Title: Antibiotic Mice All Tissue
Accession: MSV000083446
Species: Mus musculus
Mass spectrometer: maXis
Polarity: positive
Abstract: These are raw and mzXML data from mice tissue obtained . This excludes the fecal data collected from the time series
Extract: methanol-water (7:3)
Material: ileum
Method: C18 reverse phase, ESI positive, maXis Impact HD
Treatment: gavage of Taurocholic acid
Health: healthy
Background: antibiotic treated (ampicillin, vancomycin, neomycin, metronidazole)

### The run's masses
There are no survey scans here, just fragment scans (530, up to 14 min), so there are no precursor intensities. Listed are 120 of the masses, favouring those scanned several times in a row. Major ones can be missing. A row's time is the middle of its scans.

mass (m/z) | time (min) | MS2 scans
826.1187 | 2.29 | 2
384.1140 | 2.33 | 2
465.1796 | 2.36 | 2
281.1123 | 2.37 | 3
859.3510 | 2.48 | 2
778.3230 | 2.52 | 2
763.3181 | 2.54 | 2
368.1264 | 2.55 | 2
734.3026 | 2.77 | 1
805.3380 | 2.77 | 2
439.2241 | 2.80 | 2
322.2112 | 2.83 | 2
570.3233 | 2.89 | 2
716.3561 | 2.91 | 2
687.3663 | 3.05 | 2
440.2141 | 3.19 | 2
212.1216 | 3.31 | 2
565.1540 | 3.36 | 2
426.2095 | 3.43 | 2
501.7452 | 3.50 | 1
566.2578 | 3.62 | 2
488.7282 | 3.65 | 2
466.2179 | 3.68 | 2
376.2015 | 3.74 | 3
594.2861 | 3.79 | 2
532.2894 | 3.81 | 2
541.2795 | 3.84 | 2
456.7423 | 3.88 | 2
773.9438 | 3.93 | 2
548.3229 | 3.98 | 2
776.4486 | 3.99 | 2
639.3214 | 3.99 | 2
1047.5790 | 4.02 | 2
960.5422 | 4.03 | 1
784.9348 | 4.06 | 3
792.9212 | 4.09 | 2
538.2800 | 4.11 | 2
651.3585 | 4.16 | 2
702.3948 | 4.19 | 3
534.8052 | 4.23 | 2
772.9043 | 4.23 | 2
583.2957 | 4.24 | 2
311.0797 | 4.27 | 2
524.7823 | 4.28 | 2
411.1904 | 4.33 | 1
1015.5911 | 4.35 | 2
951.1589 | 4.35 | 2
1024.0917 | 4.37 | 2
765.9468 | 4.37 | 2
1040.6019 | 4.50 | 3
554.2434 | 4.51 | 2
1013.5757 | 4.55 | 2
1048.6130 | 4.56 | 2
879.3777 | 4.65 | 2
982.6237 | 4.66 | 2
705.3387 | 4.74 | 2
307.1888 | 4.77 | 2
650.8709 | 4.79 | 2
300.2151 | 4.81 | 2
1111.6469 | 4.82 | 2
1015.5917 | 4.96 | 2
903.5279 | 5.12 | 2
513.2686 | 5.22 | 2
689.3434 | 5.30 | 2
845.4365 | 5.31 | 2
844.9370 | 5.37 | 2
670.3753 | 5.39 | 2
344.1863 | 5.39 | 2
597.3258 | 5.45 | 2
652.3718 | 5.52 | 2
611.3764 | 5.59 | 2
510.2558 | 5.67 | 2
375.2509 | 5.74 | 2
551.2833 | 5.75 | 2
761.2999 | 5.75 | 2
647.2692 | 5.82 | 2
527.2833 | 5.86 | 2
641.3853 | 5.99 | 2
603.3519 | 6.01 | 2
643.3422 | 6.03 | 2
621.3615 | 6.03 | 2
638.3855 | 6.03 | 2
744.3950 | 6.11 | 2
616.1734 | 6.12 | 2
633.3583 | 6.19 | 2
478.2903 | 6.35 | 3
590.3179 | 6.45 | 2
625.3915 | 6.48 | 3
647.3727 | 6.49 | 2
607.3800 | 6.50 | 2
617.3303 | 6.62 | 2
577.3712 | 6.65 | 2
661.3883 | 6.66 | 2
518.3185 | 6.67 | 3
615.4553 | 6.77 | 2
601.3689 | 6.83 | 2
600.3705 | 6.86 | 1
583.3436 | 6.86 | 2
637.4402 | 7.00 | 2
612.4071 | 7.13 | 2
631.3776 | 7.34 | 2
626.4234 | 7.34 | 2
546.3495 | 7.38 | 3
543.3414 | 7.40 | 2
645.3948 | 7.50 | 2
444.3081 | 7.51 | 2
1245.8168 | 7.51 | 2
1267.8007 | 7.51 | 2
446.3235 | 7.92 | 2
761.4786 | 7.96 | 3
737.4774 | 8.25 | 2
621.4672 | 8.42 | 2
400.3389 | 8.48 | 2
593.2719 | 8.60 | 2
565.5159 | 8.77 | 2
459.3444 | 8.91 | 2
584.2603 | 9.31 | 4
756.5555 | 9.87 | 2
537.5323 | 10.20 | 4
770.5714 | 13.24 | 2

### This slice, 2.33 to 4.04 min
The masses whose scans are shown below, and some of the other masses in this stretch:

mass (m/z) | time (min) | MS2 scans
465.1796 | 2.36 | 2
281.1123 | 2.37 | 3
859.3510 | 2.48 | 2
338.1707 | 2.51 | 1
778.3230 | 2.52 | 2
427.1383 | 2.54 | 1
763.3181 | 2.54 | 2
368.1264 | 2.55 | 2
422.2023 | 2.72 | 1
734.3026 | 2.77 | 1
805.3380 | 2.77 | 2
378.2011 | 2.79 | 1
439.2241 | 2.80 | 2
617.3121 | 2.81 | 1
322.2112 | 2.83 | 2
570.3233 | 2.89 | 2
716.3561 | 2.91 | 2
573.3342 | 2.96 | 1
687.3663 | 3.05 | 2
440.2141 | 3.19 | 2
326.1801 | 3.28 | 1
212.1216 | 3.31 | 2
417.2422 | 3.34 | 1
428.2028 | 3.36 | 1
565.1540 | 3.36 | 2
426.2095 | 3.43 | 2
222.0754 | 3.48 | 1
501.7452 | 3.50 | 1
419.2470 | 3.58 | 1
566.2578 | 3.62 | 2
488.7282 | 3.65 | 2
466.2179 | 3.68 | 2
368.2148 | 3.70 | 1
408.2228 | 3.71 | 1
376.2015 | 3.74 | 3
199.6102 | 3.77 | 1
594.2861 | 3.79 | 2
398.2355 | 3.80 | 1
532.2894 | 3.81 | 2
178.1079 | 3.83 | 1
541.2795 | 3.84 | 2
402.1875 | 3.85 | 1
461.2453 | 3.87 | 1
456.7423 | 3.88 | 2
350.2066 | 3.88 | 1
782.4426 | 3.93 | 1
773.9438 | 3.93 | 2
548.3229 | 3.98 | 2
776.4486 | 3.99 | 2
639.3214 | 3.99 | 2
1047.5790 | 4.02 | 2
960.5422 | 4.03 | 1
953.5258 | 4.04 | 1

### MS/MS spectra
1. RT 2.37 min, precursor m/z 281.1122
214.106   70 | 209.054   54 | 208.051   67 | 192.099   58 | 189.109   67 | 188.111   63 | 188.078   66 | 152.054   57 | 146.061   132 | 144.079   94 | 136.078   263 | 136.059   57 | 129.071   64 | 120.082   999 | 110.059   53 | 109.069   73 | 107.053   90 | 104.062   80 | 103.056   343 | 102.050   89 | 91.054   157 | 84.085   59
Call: Composition C13H17N2O5+; not identified further. This scan alone may not settle the call.

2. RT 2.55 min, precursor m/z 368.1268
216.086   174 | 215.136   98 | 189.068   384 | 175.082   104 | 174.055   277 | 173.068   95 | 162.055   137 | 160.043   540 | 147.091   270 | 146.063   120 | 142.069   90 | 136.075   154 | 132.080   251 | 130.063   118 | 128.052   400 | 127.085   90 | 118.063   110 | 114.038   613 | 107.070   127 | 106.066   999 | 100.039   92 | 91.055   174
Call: Likely formula C16H21N3O5S ([M+H]+, ion C16H22N3O5S+). Confidence 0.91. Likely class: Carboxylic acids and derivatives.
Ranked candidates for C16H21N3O5S [M+H]+:
CC1(C)SC(C(NC(=O)C(N)c2ccccc2)C(=O)O)NC1C(=O)O 48%
not listed 52%
Peak assignments:
91.055 C7H7+
100.039 C4H6NO2+
127.085 C6H11N2O+
128.052 C6H10NS+
132.080 C9H10N+
136.075 C8H10NO+
142.069 C7H12NS+
146.063 C6H12NOS+
147.091 C9H11N2+
160.043 C6H10NO2S+
162.055 C9H8NO2+
174.055 C10H8NO2+
189.068 C7H13N2O2S+
216.086 C9H14NO5+

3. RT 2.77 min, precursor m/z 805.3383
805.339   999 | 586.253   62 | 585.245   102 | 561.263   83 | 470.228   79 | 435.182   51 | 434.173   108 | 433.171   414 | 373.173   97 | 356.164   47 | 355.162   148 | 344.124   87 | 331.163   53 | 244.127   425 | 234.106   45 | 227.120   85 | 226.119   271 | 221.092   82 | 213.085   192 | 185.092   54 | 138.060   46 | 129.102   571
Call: Best ion formula, uncertain: C32H53N8O14S+. Confidence 0.58.
Peak assignments:
129.102 C6H13N2O+
226.119 C10H16N3O3+
234.106 C12H16N3S+
805.339 C32H53N8O14S+ (precursor)

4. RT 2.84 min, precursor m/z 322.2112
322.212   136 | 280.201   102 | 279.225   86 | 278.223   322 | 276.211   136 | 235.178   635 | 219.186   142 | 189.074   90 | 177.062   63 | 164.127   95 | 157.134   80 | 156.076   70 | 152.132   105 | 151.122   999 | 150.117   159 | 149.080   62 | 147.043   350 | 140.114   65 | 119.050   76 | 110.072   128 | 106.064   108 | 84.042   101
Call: Likely formula C17H27N3O3 ([M+H]+, ion C17H28N3O3+). Confidence 0.75.
Peak assignments:
106.064 C7H8N+
151.122 C9H15N2+
156.076 C6H10N3O2+
157.134 C8H17N2O+
164.127 C7H18NO3+
219.186 C14H23N2+
235.178 C14H23N2O+ loss of C3H5NO2
278.223 C16H28N3O+ loss of CO2
280.201 C15H26N3O2+ loss of C2H2O
322.212 C17H28N3O3+ (precursor)

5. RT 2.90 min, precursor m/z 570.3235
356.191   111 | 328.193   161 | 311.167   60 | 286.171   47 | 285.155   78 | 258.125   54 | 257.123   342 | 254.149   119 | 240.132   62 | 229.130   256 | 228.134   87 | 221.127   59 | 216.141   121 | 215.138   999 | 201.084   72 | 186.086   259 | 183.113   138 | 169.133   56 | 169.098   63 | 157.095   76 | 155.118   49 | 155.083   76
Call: Likely formula C25H43N7O8 ([M+H]+, ion C25H44N7O8+). Confidence 0.73.
Peak assignments:
155.118 C8H15N2O+
169.098 C8H13N2O2+
169.133 C9H17N2O+
183.113 C9H15N2O2+
215.138 C10H19N2O3+
228.134 C10H18N3O3+
229.130 C9H17N4O3+
254.149 C12H20N3O3+
286.171 C8H24N5O6+
311.167 C9H23N6O6+
328.193 C9H26N7O6+

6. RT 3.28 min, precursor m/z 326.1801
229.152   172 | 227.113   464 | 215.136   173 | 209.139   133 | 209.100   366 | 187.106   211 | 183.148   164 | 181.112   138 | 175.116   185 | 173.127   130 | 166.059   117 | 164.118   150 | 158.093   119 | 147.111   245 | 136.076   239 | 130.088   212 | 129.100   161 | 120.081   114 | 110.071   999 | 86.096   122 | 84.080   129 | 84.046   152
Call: Best ion formula, uncertain: C14H24N5O4+. Confidence 0.69.
Peak assignments:
84.080 C5H10N+
86.096 C5H12N+
110.071 C5H8N3+
120.081 C8H10N+
136.076 C8H10NO+
158.093 C6H12N3O2+
164.118 C9H14N3+
209.139 C10H17N4O+
227.113 C9H15N4O3+ loss of C5H9NO

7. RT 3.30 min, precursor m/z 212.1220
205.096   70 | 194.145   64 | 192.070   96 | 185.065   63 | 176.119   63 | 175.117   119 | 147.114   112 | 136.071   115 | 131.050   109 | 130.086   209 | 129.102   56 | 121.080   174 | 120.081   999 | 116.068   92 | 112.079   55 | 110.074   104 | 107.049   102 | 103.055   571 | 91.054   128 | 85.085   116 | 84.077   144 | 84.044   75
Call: By mass alone: 120.081 C8H10N+, 91.054 C7H7+. Commonly read as 120.081 (phenylalanine immonium), though other structures fit.

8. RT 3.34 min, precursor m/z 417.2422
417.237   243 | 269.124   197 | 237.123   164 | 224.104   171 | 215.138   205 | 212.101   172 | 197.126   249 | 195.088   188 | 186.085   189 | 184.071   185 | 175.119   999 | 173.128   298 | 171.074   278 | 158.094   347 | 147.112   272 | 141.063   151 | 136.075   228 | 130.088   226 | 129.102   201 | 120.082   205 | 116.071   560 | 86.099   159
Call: By mass alone: 147.112 C6H15N2O2+, 116.071 C5H10NO2+.

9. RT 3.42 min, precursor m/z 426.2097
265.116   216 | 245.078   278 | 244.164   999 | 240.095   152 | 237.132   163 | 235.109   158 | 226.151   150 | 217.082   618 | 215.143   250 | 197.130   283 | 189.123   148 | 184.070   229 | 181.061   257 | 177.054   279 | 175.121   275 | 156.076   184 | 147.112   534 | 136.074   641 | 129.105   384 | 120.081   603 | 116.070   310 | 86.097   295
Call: By mass alone: 147.112 C6H15N2O2+, 120.081 C8H10N+, 116.070 C5H10NO2+, 86.097 C5H12N+. Commonly read as 120.081 (phenylalanine immonium), 86.097 (leucine or isoleucine immonium), though other structures fit.

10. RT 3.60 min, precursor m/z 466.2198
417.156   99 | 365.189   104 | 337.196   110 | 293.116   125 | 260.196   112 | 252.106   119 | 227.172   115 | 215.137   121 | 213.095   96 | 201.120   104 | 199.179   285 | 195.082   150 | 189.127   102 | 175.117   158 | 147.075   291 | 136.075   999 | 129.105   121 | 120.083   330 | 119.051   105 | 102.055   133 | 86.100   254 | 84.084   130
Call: By mass alone: 102.055 C4H8NO2+.

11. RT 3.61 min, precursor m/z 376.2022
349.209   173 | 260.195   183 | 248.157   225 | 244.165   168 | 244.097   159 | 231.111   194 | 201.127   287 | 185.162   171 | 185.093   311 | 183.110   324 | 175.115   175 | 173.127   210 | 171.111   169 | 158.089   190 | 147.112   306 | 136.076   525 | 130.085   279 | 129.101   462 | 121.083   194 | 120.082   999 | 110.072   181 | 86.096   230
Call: By mass alone: 147.112 C6H15N2O2+, 120.082 C8H10N+, 86.096 C5H12N+. Commonly read as 120.082 (phenylalanine immonium), 86.096 (leucine or isoleucine immonium), though other structures fit.

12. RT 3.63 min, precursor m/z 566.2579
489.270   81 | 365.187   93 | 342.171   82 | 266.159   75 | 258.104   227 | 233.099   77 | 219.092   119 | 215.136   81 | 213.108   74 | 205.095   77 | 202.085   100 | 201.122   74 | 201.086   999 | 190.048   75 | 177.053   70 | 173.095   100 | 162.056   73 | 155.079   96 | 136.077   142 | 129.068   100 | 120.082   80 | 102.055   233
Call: By mass alone: 136.077 C8H10NO+, 120.082 C8H10N+, 102.055 C4H8NO2+.

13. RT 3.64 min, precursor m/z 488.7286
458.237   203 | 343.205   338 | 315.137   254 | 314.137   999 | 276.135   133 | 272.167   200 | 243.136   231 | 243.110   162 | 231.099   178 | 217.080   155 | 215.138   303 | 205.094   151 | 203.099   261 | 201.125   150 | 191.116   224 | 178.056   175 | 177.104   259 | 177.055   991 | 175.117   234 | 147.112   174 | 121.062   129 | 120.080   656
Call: By mass alone: 147.112 C6H15N2O2+, 120.080 C8H10N+. Commonly read as 120.080 (phenylalanine immonium), though other structures fit.

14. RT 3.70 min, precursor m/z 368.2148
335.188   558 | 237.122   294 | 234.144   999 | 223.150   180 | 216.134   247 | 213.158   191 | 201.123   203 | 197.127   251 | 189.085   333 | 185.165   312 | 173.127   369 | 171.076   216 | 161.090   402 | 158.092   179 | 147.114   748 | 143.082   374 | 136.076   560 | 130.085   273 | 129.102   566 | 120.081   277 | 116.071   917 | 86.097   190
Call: By mass alone: 120.081 C8H10N+, 116.071 C5H10NO2+, 86.097 C5H12N+. Commonly read as 120.081 (phenylalanine immonium), 86.097 (leucine or isoleucine immonium), though other structures fit.

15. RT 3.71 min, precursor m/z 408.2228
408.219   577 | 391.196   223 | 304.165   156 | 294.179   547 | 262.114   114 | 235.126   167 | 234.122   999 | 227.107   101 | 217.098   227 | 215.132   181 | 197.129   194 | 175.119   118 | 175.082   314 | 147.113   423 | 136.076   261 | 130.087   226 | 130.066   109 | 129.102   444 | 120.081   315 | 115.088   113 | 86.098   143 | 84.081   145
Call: Precursor loses NH3 to 391.196. By mass alone: 130.087 C6H12NO2+, 130.066 C9H8N+, 120.081 C8H10N+, 84.081 C5H10N+. Commonly read as 120.081 (phenylalanine immonium), though other structures fit.

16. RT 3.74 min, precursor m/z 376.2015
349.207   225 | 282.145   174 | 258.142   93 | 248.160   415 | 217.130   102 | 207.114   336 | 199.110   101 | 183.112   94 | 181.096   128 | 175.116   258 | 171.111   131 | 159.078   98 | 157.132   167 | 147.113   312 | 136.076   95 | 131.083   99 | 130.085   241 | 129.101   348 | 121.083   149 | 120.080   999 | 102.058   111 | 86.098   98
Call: By mass alone: 136.076 C8H10NO+, 120.080 C8H10N+. Commonly read as 120.080 (phenylalanine immonium), though other structures fit.

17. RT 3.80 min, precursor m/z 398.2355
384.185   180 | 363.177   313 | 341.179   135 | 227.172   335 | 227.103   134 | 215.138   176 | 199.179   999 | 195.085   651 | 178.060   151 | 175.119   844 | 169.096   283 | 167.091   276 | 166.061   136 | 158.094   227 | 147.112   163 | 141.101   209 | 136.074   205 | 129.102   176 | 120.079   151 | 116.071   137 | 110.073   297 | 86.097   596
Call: By mass alone: 147.112 C6H15N2O2+, 116.071 C5H10NO2+, 86.097 C5H12N+. Commonly read as 86.097 (leucine or isoleucine immonium), though other structures fit.

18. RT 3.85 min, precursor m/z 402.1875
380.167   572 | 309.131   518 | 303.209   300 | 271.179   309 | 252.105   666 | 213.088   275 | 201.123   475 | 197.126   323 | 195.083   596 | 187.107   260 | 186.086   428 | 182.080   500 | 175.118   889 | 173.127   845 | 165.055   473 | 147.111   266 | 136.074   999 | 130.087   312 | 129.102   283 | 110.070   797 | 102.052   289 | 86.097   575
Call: By mass alone: 130.087 C6H12NO2+, 86.097 C5H12N+. Commonly read as 86.097 (leucine or isoleucine immonium), though other structures fit.

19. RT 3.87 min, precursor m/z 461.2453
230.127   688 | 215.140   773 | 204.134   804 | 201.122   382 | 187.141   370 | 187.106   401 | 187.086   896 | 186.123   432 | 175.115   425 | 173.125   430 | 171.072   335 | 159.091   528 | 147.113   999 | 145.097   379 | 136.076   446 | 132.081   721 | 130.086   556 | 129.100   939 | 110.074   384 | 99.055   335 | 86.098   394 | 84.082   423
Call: By mass alone: 132.081 C9H10N+, 99.055 C4H7N2O+, 84.082 C5H10N+. Commonly read as 84.082 (lysine or pipecolate immonium), though other structures fit.

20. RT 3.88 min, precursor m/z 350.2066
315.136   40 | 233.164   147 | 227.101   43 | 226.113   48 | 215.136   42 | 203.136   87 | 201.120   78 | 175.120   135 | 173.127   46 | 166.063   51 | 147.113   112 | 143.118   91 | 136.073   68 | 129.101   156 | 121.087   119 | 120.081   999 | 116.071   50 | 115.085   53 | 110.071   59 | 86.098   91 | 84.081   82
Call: Likely formula C18H27N3O4 ([M+H]+, ion C18H28N3O4+). Confidence 0.86.
Ranked candidates for C18H27N3O4 [M+H]+:
Phe-Ile-Ala, CCC(C)C(NC(=O)C(N)Cc1ccccc1)C(=O)NC(C)C(=O)O 21%
Phe-Ala-Ile, CCC(C)C(NC(=O)C(C)NC(=O)C(N)Cc1ccccc1)C(=O)O 21%
Leu-Phe-Ala, CC(C)CC(N)C(=O)NC(Cc1ccccc1)C(=O)NC(C)C(=O)O 6%
Phe-Leu-Ala, CC(C)CC(NC(=O)C(N)Cc1ccccc1)C(=O)NC(C)C(=O)O 5%
Ile-Phe-Ala, CCC(C)C(N)C(=O)NC(Cc1ccccc1)C(=O)NC(C)C(=O)O 3%
not listed 44%
Peak assignments:
84.081 C5H10N+
110.071 C5H8N3+
115.085 C5H11N2O+
116.071 C5H10NO2+
120.081 C8H10N+
129.101 C6H13N2O+
143.118 C7H15N2O+
147.113 C6H15N2O2+
173.127 C8H17N2O2+
233.164 C14H21N2O+

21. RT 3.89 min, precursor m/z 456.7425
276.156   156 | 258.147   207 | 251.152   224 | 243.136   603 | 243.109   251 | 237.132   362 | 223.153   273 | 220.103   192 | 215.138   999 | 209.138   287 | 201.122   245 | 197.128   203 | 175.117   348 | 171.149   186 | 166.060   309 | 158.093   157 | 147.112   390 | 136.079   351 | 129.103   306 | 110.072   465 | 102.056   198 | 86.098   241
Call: By mass alone: 147.112 C6H15N2O2+, 129.103 C6H13N2O+, 102.056 C4H8NO2+.

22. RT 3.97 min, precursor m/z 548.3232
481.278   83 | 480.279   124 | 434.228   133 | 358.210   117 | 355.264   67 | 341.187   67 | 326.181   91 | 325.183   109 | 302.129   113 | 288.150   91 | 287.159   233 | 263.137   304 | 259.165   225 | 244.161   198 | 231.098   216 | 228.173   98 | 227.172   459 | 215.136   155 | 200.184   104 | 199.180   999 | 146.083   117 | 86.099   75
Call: Best ion formula, uncertain: C27H50NO8S+. This spectrum alone may not be enough to confirm it. Much of the strong signal is not assigned to this ion.

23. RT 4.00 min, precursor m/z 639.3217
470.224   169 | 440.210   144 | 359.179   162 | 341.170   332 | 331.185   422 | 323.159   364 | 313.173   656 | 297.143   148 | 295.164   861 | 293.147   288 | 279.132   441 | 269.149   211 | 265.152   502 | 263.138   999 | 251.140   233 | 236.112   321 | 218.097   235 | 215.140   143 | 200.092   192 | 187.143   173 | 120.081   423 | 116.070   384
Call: Best ion formula, uncertain: C30H47N4O11+. Confidence 0.64.
Ranked candidates for C30H46N4O11 [M+H]+:
CC(C)CC(NC(=O)C(NCC(=O)C(O)C(O)C(O)CO)C(C)O)C(=O)NC(Cc1ccccc1)C(=O)N1CCCC1C(=O)O (in silico) 14%
not listed 86%
Peak assignments:
116.070 C5H10NO2+
120.081 C8H10N+
187.143 C9H19N2O2+
200.092 C9H14NO4+
215.140 C10H19N2O3+
218.097 C16H12N+
236.112 C9H18NO6+
251.140 C13H19N2O3+
263.138 C14H19N2O3+
269.149 C13H21N2O4+
293.147 C15H21N2O4+
295.164 C15H23N2O4+
297.143 C14H21N2O5+
323.159 C16H23N2O5+
331.185 C15H27N2O6+
341.170 C16H25N2O6+
440.210 C18H34NO11+

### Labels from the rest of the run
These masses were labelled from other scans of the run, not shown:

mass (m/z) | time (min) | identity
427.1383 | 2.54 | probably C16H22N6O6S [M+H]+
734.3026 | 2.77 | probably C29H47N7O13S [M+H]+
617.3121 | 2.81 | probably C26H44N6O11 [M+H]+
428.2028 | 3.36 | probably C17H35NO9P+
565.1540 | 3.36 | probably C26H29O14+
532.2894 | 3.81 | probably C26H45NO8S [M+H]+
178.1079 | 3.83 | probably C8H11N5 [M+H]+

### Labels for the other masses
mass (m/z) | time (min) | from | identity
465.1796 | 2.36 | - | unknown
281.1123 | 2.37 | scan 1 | probably C13H17N2O5+
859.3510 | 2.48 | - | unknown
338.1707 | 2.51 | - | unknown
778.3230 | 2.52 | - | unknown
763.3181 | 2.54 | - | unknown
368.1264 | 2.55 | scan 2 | probably C16H21N3O5S [M+H]+
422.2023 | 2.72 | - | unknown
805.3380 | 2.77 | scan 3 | tentatively C32H53N8O14S+
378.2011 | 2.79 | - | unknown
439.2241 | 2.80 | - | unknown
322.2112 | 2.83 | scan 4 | probably C17H27N3O3 [M+H]+
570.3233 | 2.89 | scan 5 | probably C25H43N7O8 [M+H]+
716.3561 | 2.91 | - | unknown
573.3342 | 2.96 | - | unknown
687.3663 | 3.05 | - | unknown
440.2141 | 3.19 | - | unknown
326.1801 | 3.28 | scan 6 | tentatively C14H24N5O4+
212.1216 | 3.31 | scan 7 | unknown
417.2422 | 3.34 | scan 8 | unknown
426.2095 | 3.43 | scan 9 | unknown
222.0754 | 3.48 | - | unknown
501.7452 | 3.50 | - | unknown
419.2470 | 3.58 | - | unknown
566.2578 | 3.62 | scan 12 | unknown
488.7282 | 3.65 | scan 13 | unknown
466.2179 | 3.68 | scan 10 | unknown
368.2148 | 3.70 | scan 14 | unknown
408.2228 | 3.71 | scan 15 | unknown
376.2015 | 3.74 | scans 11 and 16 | unknown
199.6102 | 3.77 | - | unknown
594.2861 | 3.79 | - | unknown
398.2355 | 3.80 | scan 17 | unknown
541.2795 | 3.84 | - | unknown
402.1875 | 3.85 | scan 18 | unknown
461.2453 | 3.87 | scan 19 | unknown
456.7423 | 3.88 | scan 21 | unknown
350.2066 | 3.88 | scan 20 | probably C18H27N3O4 [M+H]+
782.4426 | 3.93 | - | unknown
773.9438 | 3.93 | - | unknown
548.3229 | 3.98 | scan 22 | tentatively C27H50NO8S+ (the spectrum may be mixed)
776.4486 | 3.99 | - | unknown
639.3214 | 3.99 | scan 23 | tentatively C30H47N4O11+
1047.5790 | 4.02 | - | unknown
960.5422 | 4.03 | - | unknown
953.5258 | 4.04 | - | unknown